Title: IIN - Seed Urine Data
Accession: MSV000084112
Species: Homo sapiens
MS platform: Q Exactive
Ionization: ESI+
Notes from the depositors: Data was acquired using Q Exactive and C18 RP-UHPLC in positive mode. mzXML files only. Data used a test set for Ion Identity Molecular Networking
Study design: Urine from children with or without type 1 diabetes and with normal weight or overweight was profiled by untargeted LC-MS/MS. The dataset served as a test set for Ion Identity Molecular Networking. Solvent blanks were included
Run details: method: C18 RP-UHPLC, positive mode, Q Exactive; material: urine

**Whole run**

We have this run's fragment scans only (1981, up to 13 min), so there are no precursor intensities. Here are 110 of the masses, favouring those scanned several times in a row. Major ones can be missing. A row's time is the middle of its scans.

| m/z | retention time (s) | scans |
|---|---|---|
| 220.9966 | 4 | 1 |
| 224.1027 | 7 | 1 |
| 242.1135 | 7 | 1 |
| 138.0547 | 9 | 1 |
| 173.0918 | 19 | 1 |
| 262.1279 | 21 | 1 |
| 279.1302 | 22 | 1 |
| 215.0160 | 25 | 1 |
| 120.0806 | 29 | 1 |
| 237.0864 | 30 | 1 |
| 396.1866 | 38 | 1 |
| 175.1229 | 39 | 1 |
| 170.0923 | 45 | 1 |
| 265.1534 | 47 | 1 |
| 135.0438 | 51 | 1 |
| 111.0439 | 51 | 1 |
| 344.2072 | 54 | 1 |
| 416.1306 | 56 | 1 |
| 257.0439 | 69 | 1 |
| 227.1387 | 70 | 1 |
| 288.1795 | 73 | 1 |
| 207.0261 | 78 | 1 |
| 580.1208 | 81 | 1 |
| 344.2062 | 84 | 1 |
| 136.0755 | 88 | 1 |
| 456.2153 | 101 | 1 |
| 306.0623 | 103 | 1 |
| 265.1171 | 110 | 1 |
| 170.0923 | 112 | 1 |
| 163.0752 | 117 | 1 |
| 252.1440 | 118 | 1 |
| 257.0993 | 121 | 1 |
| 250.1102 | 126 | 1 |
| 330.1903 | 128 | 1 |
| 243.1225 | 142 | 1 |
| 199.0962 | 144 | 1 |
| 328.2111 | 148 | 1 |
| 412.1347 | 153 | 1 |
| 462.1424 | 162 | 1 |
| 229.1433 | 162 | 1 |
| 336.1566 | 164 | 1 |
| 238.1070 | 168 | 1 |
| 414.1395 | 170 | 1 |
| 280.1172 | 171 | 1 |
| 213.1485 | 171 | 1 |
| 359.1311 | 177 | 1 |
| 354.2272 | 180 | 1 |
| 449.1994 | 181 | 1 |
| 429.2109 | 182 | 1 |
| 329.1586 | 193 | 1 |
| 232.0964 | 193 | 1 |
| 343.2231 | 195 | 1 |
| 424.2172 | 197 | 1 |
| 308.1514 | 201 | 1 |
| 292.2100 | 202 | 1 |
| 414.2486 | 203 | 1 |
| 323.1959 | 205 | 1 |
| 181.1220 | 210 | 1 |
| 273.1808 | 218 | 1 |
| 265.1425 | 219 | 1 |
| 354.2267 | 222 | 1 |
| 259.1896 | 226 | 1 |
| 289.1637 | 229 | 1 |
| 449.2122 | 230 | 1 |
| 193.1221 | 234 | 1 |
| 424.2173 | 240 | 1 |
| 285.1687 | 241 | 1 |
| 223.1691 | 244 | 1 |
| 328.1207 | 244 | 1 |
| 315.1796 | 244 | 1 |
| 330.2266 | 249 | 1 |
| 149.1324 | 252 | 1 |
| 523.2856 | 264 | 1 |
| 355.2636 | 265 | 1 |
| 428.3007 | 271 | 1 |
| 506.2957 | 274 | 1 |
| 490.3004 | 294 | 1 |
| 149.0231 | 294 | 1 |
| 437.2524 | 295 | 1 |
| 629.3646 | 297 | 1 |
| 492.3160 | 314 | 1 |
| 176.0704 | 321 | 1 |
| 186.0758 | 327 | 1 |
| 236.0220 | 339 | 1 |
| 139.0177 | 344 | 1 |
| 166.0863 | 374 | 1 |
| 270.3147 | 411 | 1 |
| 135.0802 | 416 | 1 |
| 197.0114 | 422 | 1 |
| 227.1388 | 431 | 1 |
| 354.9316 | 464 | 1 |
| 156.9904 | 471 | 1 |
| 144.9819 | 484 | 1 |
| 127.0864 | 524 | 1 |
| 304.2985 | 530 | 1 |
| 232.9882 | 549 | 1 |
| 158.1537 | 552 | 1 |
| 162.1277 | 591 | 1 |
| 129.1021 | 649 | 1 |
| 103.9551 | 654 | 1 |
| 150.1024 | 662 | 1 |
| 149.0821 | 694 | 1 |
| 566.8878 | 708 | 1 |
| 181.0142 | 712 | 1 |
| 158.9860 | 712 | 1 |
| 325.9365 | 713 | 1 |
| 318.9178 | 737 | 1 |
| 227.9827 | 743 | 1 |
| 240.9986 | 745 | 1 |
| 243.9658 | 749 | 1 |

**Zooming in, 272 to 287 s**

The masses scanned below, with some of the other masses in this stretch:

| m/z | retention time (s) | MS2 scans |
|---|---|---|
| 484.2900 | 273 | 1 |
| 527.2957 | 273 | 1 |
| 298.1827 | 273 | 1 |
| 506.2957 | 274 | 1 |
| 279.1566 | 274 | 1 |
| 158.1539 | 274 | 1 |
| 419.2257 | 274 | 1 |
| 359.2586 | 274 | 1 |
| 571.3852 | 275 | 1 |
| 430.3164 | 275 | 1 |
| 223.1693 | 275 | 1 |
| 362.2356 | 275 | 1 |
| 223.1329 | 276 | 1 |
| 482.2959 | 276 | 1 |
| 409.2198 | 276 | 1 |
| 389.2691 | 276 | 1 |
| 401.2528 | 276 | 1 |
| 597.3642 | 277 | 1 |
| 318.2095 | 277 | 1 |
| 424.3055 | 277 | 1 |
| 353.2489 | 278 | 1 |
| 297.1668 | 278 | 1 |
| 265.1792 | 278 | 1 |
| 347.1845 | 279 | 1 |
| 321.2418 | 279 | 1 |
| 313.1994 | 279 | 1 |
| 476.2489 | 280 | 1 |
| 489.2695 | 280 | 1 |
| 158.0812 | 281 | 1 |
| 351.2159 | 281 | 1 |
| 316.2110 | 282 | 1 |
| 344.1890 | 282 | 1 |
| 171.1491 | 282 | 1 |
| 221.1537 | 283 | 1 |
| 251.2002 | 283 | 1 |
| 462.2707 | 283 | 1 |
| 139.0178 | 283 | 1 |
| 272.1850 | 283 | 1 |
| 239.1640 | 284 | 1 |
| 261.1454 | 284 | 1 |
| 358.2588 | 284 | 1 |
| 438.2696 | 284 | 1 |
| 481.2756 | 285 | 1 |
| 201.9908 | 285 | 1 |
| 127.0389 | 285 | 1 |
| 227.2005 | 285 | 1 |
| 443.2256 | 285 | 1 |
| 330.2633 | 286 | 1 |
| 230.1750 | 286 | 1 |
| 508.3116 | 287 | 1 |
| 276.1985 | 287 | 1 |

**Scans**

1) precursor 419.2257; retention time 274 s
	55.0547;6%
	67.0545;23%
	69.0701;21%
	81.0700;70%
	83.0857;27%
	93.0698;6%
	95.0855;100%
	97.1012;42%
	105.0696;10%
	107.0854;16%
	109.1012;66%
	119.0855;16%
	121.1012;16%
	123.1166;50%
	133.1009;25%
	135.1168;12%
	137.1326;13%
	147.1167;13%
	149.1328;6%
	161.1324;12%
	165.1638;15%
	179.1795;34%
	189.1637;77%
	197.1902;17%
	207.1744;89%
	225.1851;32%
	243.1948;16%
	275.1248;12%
Likely formula C20H34O9 ([M+H]+, ion C20H35O9+). Estimated probability 0.86.
Peak formulas, by exact mass: m/z 55.0547 C4H7+ | m/z 67.0545 C5H7+ | m/z 69.0701 C5H9+ | m/z 81.0700 C6H9+ | m/z 83.0857 C6H11+ | m/z 93.0698 C7H9+ | m/z 95.0855 C7H11+ | m/z 97.1012 C7H13+ | m/z 105.0696 C8H9+ | m/z 107.0854 C8H11+ | m/z 109.1012 C8H13+ | m/z 119.0855 C9H11+ | m/z 121.1012 C9H13+ | m/z 123.1166 C9H15+ | m/z 133.1009 C10H13+ | m/z 135.1168 C10H15+ | m/z 137.1326 C10H17+ | m/z 147.1167 C11H15+ | m/z 149.1328 C11H17+ | m/z 161.1324 C12H17+ | m/z 165.1638 C12H21+ | m/z 179.1795 C13H23+ | m/z 189.1637 C14H21+ | m/z 197.1902 C13H25O+ | m/z 207.1744 C14H23O+ | m/z 225.1851 C14H25O2+ | m/z 243.1948 C14H27O3+

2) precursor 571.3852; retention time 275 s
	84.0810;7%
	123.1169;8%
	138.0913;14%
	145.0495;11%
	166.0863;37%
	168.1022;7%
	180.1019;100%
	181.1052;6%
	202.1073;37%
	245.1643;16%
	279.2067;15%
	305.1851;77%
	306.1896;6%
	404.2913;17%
Tentative composition C32H51N4O5+. Estimated probability 0.57.
Peak formulas, by exact mass: m/z 84.0810 C5H10N+ | m/z 123.1169 C9H15+ | m/z 138.0913 C8H12NO+ | m/z 145.0495 C6H9O4+ | m/z 166.0863 C9H12NO2+ | m/z 168.1022 C9H14NO2+ | m/z 180.1019 C10H14NO2+ | m/z 202.1073 C9H16NO4+ | m/z 245.1643 C15H21N2O+ | m/z 279.2067 C16H27N2O2+ | m/z 305.1851 C17H25N2O3+ | m/z 404.2913 C23H38N3O3+

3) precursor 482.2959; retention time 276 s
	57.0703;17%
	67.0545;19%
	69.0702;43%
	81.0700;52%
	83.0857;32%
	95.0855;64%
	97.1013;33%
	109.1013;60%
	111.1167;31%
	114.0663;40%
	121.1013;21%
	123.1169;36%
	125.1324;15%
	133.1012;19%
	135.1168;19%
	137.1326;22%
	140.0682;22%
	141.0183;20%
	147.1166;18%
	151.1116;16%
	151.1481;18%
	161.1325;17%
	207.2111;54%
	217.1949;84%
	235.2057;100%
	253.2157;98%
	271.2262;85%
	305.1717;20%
Likely formula C22H40O10 ([M+NH4]+, ion C22H44NO10+). Estimated probability 0.81.
Peak formulas, by exact mass: m/z 57.0703 C4H9+ | m/z 67.0545 C5H7+ | m/z 69.0702 C5H9+ | m/z 81.0700 C6H9+ | m/z 83.0857 C6H11+ | m/z 95.0855 C7H11+ | m/z 97.1013 C7H13+ | m/z 109.1013 C8H13+ | m/z 111.1167 C8H15+ | m/z 121.1013 C9H13+ | m/z 123.1169 C9H15+ | m/z 125.1324 C9H17+ | m/z 133.1012 C10H13+ | m/z 135.1168 C10H15+ | m/z 137.1326 C10H17+ | m/z 141.0183 C6H5O4+ | m/z 147.1166 C11H15+ | m/z 151.1116 C10H15O+ | m/z 151.1481 C11H19+ | m/z 161.1325 C12H17+ | m/z 207.2111 C15H27+ | m/z 217.1949 C16H25+ | m/z 235.2057 C16H27O+ | m/z 253.2157 C16H29O2+ | m/z 271.2262 C16H31O3+

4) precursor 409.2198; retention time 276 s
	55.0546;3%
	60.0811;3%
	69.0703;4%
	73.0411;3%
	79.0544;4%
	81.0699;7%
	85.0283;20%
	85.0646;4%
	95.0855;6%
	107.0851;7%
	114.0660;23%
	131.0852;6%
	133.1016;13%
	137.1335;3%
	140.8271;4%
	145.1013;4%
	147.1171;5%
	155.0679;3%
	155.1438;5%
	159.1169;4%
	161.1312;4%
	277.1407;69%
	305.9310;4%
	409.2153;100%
Low-mass fragments fit 159.1169 C12H15+, 147.1171 C11H15+, 145.1013 C11H13+, 133.1016 C10H13+, 131.0852 C10H11+, 114.0660 C4H8N3O+, 107.0851 C8H11+, 95.0855 C7H11+, 85.0283 C4H5O2+, 81.0699 C6H9+, 79.0544 C6H7+, 69.0703 C5H9+. Commonly read as 85.0283 (the acylcarnitine marker), though other structures fit. No formula scored well. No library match.

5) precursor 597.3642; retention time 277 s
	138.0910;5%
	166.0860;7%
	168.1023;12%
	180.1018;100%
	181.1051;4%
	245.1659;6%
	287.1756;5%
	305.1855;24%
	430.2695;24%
[M+H]+ of C33H48N4O6; best candidate, uncertain: Stercobilinogen, CCC1C(=O)NC(Cc2[nH]c(Cc3[nH]c(CC4NC(=O)C(C)C4CC)c(C)c3CCC(=O)O)c(CCC(=O)O)c2C)C1C. Estimated probability 0.60. Likely class: Tetrapyrroles and derivatives.
Peak formulas, by exact mass: m/z 138.0910 C8H12NO+ | m/z 166.0860 C9H12NO2+ | m/z 168.1023 C9H14NO2+ | m/z 180.1018 C10H14NO2+ | m/z 245.1659 C15H21N2O+ | m/z 287.1756 C17H23N2O2+ | m/z 305.1855 C17H25N2O3+ | m/z 430.2695 C24H36N3O4+
Structure candidates for C33H48N4O6 [M+H]+, most likely first: Stercobilinogen, CCC1C(=O)NC(Cc2[nH]c(Cc3[nH]c(CC4NC(=O)C(C)C4CC)c(C)c3CCC(=O)O)c(CCC(=O)O)c2C)C1C: 0.60 | other: 0.40

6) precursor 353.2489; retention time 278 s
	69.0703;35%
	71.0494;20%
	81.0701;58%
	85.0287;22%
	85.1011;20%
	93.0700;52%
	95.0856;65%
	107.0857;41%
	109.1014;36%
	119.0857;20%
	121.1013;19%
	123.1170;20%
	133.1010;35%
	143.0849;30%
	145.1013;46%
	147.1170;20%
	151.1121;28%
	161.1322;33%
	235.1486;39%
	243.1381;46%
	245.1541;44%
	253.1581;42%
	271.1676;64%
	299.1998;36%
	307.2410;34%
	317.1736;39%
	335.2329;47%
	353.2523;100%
Low-mass fragments fit 161.1322 C12H17+, 151.1121 C10H15O+, 147.1170 C11H15+, 145.1013 C11H13+, 143.0849 C11H11+, 133.1010 C10H13+, 123.1170 C9H15+, 121.1013 C9H13+, 119.0857 C9H11+, 109.1014 C8H13+, 107.0857 C8H11+, 95.0856 C7H11+, 93.0700 C7H9+, 85.1011 C6H13+, 85.0287 C4H5O2+, 81.0701 C6H9+, 71.0494 C4H7O+, 69.0703 C5H9+. No formula scored well. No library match.

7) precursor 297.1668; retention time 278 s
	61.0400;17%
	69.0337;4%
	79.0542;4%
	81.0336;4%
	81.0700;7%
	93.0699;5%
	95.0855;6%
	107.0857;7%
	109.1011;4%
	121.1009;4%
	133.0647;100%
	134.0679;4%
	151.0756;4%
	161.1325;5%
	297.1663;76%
Low-mass fragments fit 107.0857 C8H11+, 95.0855 C7H11+, 81.0700 C6H9+. No formula scored well. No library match.

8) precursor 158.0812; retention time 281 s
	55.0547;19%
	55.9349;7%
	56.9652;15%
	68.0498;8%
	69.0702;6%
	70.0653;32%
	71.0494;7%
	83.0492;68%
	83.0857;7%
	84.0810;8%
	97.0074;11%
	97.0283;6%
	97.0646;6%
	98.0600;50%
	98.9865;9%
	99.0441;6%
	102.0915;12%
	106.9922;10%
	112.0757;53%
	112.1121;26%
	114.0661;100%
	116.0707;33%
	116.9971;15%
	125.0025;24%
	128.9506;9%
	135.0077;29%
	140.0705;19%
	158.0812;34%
Likely formula C7H11NO3 ([M+H]+, ion C7H12NO3+).

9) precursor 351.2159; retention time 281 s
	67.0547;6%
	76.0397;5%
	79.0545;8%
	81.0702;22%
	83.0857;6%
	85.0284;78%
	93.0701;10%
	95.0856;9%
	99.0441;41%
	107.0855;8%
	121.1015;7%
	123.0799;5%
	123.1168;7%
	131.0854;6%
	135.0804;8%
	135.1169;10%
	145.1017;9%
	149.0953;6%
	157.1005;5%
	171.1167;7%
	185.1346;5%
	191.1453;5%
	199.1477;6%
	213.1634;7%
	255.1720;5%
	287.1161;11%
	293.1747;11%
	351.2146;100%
Likely formula C20H30O5 ([M+H]+, ion C20H31O5+). Estimated probability 0.85.
Peak formulas, by exact mass: m/z 67.0547 C5H7+ | m/z 79.0545 C6H7+ | m/z 81.0702 C6H9+ | m/z 83.0857 C6H11+ | m/z 85.0284 C4H5O2+ | m/z 93.0701 C7H9+ | m/z 95.0856 C7H11+ | m/z 99.0441 C5H7O2+ | m/z 107.0855 C8H11+ | m/z 121.1015 C9H13+ | m/z 123.0799 C8H11O+ | m/z 123.1168 C9H15+ | m/z 131.0854 C10H11+ | m/z 135.0804 C9H11O+ | m/z 135.1169 C10H15+ | m/z 145.1017 C11H13+ | m/z 149.0953 C10H13O+ | m/z 157.1005 C12H13+ | m/z 171.1167 C13H15+ | m/z 199.1477 C15H19+ | m/z 213.1634 C16H21+ | m/z 293.1747 C17H25O4+ | m/z 351.2146 precursor
Structure candidates for C20H30O5 [M+H]+, most likely first: Andrographolide, C=C1CCC2C(C)(CO)C(O)CCC2(C)C1CC=C1C(=O)OCC1O: 0.27 | other: 0.73

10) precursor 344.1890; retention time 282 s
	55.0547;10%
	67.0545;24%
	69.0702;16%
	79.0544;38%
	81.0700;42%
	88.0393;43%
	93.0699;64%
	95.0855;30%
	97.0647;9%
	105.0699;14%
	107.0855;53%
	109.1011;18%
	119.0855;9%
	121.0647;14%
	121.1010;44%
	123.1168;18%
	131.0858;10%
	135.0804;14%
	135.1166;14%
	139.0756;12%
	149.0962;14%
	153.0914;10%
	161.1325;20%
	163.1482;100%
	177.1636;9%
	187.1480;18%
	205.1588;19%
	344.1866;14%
Likely formula C17H29NO4S ([M+H]+, ion C17H30NO4S+). Estimated probability 0.73.
Peak formulas, by exact mass: m/z 55.0547 C4H7+ | m/z 67.0545 C5H7+ | m/z 69.0702 C5H9+ | m/z 79.0544 C6H7+ | m/z 81.0700 C6H9+ | m/z 88.0393 C3H6NO2+ | m/z 93.0699 C7H9+ | m/z 95.0855 C7H11+ | m/z 97.0647 C6H9O+ | m/z 105.0699 C8H9+ | m/z 107.0855 C8H11+ | m/z 109.1011 C8H13+ | m/z 119.0855 C9H11+ | m/z 121.0647 C8H9O+ | m/z 121.1010 C9H13+ | m/z 123.1168 C9H15+ | m/z 131.0858 C10H11+ | m/z 135.0804 C9H11O+ | m/z 135.1166 C10H15+ | m/z 139.0756 C8H11O2+ | m/z 149.0962 C10H13O+ | m/z 153.0914 C9H13O2+ | m/z 161.1325 C12H17+ | m/z 163.1482 C12H19+ | m/z 177.1636 C13H21+ | m/z 187.1480 C14H19+ | m/z 205.1588 C14H21O+ | m/z 344.1866 precursor

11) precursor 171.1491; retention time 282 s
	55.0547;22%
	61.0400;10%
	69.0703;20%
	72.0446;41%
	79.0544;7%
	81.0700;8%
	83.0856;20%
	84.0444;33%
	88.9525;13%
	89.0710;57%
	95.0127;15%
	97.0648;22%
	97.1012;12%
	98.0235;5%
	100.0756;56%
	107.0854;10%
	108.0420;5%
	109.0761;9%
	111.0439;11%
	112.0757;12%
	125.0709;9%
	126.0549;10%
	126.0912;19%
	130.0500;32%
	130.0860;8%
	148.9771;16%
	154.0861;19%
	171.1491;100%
Tentatively 3-Cyclohexyl-1,1-dimethylurea, CN(C)C(=O)NC1CCCCC1 or a related isomer (C9H18N2O, [M+H]+). Estimated probability 0.54.
Peak formulas, by exact mass: m/z 55.0547 C4H7+ | m/z 69.0703 C5H9+ | m/z 72.0446 C3H6NO+ | m/z 79.0544 C6H7+ | m/z 81.0700 C6H9+ | m/z 83.0856 C6H11+ | m/z 84.0444 C4H6NO+ | m/z 89.0710 C3H9N2O+ | m/z 97.0648 C6H9O+ | m/z 97.1012 C7H13+ | m/z 100.0756 C5H10NO+ | m/z 107.0854 C8H11+ | m/z 109.0761 C6H9N2+ | m/z 112.0757 C6H10NO+ | m/z 126.0912 C7H12NO+ | m/z 171.1491 precursor
Structure candidates for C9H18N2O [M+H]+, most likely first: 3-Cyclohexyl-1,1-dimethylurea, CN(C)C(=O)NC1CCCCC1: 0.42 | other: 0.58

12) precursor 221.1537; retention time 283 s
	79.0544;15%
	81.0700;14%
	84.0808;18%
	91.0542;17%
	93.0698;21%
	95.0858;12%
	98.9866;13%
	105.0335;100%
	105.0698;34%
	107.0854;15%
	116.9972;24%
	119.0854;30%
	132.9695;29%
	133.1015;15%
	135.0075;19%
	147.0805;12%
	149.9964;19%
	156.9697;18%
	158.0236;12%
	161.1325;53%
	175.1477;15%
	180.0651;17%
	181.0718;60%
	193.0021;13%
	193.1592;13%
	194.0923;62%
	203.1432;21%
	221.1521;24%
Precursor loses H2O to 203.1432, CO to 193.1592, CH2O2 to 175.1477, C2H4O2 to 161.1325. Low-mass fragments fit 161.1325 C12H17+, 133.1015 C10H13+, 119.0854 C9H11+, 107.0854 C8H11+, 105.0698 C8H9+, 95.0858 C7H11+, 93.0698 C7H9+, 91.0542 C7H7+, 84.0808 C5H10N+, 81.0700 C6H9+, 79.0544 C6H7+. Commonly read as 91.0542 (benzyl or tropylium), 84.0808 (lysine or pipecolate immonium), though other structures fit. No formula scored well. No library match.

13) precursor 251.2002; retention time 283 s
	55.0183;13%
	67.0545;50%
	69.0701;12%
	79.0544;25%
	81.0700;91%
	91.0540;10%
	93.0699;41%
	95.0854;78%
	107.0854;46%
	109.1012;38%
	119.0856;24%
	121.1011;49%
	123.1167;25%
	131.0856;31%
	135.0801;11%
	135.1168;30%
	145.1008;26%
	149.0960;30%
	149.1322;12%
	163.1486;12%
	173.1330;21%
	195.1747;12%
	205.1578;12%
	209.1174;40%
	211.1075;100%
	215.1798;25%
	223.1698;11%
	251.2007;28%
Composition C16H27O2+; not identified further. Estimated probability 1.00.
Peak formulas, by exact mass: m/z 55.0183 C3H3O+ | m/z 67.0545 C5H7+ | m/z 69.0701 C5H9+ | m/z 79.0544 C6H7+ | m/z 81.0700 C6H9+ | m/z 91.0540 C7H7+ | m/z 93.0699 C7H9+ | m/z 95.0854 C7H11+ | m/z 107.0854 C8H11+ | m/z 109.1012 C8H13+ | m/z 119.0856 C9H11+ | m/z 121.1011 C9H13+ | m/z 123.1167 C9H15+ | m/z 131.0856 C10H11+ | m/z 135.0801 C9H11O+ | m/z 135.1168 C10H15+ | m/z 149.0960 C10H13O+ | m/z 149.1322 C11H17+ | m/z 163.1486 C12H19+ | m/z 173.1330 C13H17+ | m/z 195.1747 C13H23O+ | m/z 205.1578 C14H21O+ | m/z 215.1798 C16H23+ | m/z 223.1698 C14H23O2+ | m/z 251.2007 precursor

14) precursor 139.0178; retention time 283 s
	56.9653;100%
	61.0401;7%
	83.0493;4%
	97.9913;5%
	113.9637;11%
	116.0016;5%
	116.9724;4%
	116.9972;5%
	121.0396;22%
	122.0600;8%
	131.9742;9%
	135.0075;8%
Likely calcium adduct ion: CaC4H7N2O+. A better scan would help confirm this. Estimated probability 0.77.

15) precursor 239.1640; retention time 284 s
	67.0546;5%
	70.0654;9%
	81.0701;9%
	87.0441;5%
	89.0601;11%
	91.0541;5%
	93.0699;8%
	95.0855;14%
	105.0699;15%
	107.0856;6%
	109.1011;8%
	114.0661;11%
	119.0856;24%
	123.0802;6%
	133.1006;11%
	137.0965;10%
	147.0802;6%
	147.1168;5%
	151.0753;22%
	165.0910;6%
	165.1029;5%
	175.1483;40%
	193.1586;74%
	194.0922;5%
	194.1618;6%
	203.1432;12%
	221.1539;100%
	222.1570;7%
[M+H]+, C14H22O3, CCCCCc1oc(CCC(=O)O)c(C)c1C, 3,4-Dimethyl-5-pentyl-2-furanpropanoic acid [level 2]. Compound class: Lipids and lipid-like molecules > Fatty Acyls.
Peak formulas, by exact mass: m/z 67.0546 C5H7+ | m/z 81.0701 C6H9+ | m/z 91.0541 C7H7+ | m/z 93.0699 C7H9+ | m/z 95.0855 C7H11+ | m/z 105.0699 C8H9+ | m/z 107.0856 C8H11+ | m/z 109.1011 C8H13+ | m/z 119.0856 C9H11+ | m/z 123.0802 C8H11O+ | m/z 133.1006 C10H13+ | m/z 137.0965 C9H13O+ | m/z 147.1168 C11H15+ | m/z 151.0753 C9H11O2+ | m/z 165.0910 C10H13O2+ | m/z 175.1483 C13H19+ | m/z 193.1586 C13H21O+ | m/z 203.1432 C14H19O+ | m/z 221.1539 C14H21O2+

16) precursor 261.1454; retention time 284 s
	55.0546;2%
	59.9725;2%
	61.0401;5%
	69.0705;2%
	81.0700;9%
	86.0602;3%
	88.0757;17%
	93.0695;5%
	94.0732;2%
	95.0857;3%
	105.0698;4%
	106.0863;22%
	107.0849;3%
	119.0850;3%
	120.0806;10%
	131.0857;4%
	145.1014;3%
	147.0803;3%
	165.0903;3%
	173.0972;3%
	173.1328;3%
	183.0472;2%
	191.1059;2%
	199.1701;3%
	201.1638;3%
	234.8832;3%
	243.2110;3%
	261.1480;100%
Appears at about the same time as scan 15, and together they fit one molecule, C14H22O3, as [M+H]+ there and [M+Na]+ here. Without that clue: Low-mass fragments fit 119.0850 C9H11+, 107.0849 C8H11+, 106.0863 C4H12NO2+, 105.0698 C8H9+, 95.0857 C7H11+, 93.0695 C7H9+, 88.0757 C4H10NO+, 86.0602 C4H8NO+, 81.0700 C6H9+, 69.0705 C5H9+, 55.0546 C4H7+. No formula scored well. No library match.

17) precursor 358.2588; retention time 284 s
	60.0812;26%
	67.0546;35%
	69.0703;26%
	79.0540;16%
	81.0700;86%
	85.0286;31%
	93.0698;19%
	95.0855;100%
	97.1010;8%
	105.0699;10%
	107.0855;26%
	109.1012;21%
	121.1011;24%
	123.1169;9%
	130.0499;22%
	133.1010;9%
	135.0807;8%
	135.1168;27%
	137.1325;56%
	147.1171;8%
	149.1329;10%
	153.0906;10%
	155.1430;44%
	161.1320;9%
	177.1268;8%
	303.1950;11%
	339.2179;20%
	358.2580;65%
Likely formula C19H35NO5 ([M+H]+, ion C19H36NO5+). Estimated probability 0.72.
Peak formulas, by exact mass: m/z 60.0812 C3H10N+ | m/z 67.0546 C5H7+ | m/z 69.0703 C5H9+ | m/z 79.0540 C6H7+ | m/z 81.0700 C6H9+ | m/z 85.0286 C4H5O2+ | m/z 93.0698 C7H9+ | m/z 95.0855 C7H11+ | m/z 97.1010 C7H13+ | m/z 105.0699 C8H9+ | m/z 107.0855 C8H11+ | m/z 109.1012 C8H13+ | m/z 121.1011 C9H13+ | m/z 123.1169 C9H15+ | m/z 130.0499 C5H8NO3+ | m/z 133.1010 C10H13+ | m/z 135.0807 C9H11O+ | m/z 135.1168 C10H15+ | m/z 137.1325 C10H17+ | m/z 147.1171 C11H15+ | m/z 149.1329 C11H17+ | m/z 153.0906 C9H13O2+ | m/z 155.1430 C10H19O+ | m/z 161.1320 C12H17+ | m/z 177.1268 C12H17O+ | m/z 358.2580 precursor
Structure candidates for C19H35NO5 [M+H]+, most likely first: CCCCCCC=CCC(O)CC(=O)OC(CCC(=O)[O-])[N+](C)(C)C (in silico): 0.08 | other: 0.92

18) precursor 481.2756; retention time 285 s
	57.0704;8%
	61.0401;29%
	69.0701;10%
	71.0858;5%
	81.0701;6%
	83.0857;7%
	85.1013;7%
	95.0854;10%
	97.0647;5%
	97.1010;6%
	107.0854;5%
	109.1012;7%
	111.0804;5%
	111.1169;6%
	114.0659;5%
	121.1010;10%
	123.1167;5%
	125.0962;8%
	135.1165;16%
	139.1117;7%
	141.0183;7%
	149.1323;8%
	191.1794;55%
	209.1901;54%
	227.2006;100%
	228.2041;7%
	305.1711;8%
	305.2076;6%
Low-mass fragments fit 149.1323 C11H17+, 139.1117 C9H15O+, 135.1165 C10H15+, 125.0962 C8H13O+, 121.1010 C9H13+, 114.0659 C4H8N3O+, 111.1169 C8H15+, 109.1012 C8H13+, 97.1010 C7H13+, 97.0647 C6H9O+, 95.0854 C7H11+, 85.1013 C6H13+, 83.0857 C6H11+, 81.0701 C6H9+, 69.0701 C5H9+, 57.0704 C4H9+. Ranked ion formulas (unconfirmed): C21H41N2O10+, score 0.32. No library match.

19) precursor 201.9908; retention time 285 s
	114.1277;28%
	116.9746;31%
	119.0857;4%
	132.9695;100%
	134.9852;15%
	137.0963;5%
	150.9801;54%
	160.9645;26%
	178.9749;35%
Likely inorganic or metal-containing ion. Estimated probability 0.80.

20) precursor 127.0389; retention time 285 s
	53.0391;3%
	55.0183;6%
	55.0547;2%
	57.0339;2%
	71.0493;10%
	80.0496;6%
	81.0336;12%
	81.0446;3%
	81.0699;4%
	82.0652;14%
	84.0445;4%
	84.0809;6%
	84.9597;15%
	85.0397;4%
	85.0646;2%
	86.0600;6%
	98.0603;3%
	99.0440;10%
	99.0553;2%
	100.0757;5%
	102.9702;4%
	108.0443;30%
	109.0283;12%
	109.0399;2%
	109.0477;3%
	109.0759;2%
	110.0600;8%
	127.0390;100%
Precursor loses H2O to 109.0283, CO to 99.0440, CH2O2 to 81.0336, C2H2O3 to 53.0391. Low-mass fragments fit 109.0283 C6H5O2+, 99.0440 C5H7O2+, 85.0397 C3H5N2O+, 81.0446 C4H5N2+, 81.0336 C5H5O+, 71.0493 C4H7O+, 57.0339 C3H5O+, 55.0547 C4H7+, 55.0183 C3H3O+, 53.0391 C4H5+. No formula scored well. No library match.

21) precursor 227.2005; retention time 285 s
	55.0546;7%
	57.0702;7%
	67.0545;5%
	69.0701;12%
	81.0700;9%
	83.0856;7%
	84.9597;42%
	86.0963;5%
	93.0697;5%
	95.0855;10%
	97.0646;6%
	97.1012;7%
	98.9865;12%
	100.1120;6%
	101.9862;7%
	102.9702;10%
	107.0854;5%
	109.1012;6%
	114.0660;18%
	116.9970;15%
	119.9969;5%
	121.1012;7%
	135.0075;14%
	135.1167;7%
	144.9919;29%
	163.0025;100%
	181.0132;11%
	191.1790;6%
Composition C14H27O2+; not identified further. A better scan would help confirm this. Much of the strong signal is not assigned to this ion.

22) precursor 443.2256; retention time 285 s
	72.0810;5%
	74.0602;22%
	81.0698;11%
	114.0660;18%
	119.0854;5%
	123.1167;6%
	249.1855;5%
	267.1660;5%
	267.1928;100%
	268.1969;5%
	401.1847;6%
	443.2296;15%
Tentative composition C22H35O9+. A better scan would help confirm this.

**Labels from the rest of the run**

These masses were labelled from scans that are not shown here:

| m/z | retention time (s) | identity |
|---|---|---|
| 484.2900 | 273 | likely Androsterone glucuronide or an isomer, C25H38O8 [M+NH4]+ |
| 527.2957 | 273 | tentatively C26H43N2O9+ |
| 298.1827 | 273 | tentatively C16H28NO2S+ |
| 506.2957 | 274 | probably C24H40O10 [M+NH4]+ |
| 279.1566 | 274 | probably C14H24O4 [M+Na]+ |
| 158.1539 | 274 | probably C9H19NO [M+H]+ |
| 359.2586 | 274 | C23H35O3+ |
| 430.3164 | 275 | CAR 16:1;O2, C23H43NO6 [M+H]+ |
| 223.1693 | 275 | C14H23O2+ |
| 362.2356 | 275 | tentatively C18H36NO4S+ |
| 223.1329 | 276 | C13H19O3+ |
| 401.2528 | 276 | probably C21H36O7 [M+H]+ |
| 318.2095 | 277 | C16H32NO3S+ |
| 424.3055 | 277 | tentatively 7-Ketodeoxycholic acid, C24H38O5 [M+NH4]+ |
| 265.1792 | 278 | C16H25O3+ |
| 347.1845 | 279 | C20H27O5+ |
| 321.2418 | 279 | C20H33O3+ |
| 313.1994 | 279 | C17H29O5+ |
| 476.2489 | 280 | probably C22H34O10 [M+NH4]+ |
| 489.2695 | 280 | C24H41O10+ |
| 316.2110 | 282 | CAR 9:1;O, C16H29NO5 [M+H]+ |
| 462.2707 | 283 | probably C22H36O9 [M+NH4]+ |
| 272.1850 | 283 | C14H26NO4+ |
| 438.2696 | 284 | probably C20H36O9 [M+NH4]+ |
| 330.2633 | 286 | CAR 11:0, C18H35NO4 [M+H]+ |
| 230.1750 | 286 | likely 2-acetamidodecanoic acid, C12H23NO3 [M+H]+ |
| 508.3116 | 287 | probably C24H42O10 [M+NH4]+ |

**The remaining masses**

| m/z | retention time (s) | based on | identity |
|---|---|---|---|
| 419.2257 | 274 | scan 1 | probably C20H34O9 [M+H]+ |
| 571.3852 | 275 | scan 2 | tentatively C32H51N4O5+ |
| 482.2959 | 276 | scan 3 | probably C22H40O10 [M+NH4]+ |
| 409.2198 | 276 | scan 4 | unassigned |
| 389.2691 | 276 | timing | probably [M+H-H2O]+ of the molecule that gives 424.3055 (tentatively 7-Ketodeoxycholic acid) |
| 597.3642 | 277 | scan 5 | tentatively Stercobilinogen, C33H48N4O6 [M+H]+ |
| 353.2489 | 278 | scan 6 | unassigned |
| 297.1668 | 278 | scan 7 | unassigned |
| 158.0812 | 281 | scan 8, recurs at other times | probably C7H11NO3 [M+H]+ (perhaps background, or a peak's tail) |
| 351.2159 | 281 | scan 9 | probably C20H30O5 [M+H]+ |
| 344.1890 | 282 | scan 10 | probably C17H29NO4S [M+H]+ |
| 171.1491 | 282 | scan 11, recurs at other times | tentatively 3-Cyclohexyl-1,1-dimethylurea or an isomer, C9H18N2O [M+H]+ (perhaps background, or a peak's tail) |
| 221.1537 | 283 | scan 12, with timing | probably [M+H-H2O]+ of the molecule that gives 239.1640 (putatively 3,4-Dimethyl-5-pentyl-2-furanpropanoic acid) |
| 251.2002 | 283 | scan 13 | C16H27O2+ |
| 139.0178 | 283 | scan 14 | probably a calcium adduct ion |
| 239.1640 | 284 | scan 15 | putatively 3,4-Dimethyl-5-pentyl-2-furanpropanoic acid, C14H22O3 [M+H]+ |
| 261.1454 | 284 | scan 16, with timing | probably [M+Na]+ of the molecule that gives 239.1640 (putatively 3,4-Dimethyl-5-pentyl-2-furanpropanoic acid) |
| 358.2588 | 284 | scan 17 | probably C19H35NO5 [M+H]+ |
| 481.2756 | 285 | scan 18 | unassigned |
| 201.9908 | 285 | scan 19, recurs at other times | probably an inorganic or metal-containing ion (perhaps background, or a peak's tail) |
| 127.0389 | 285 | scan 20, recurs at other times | unassigned (perhaps background, or a peak's tail) |
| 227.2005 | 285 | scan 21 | probably C14H27O2+ (the spectrum may be mixed) |
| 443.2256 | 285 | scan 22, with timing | tentatively C22H35O9+, though it may just be [M+Na]+ of the molecule that gives 438.2696 (C20H36O9) |
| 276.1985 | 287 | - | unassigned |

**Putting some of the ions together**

- At 277 s, 2 masses probably come from one molecule, tentatively 7-Ketodeoxycholic acid (C24H38O5): 424.3055 [M+NH4]+ and 389.2691 [M+H-H2O]+.
- At 284 s, 3 masses probably come from one molecule, putatively 3,4-Dimethyl-5-pentyl-2-furanpropanoic acid (C14H22O3): 239.1640 [M+H]+, 261.1454 [M+Na]+ and 221.1537 [M+H-H2O]+.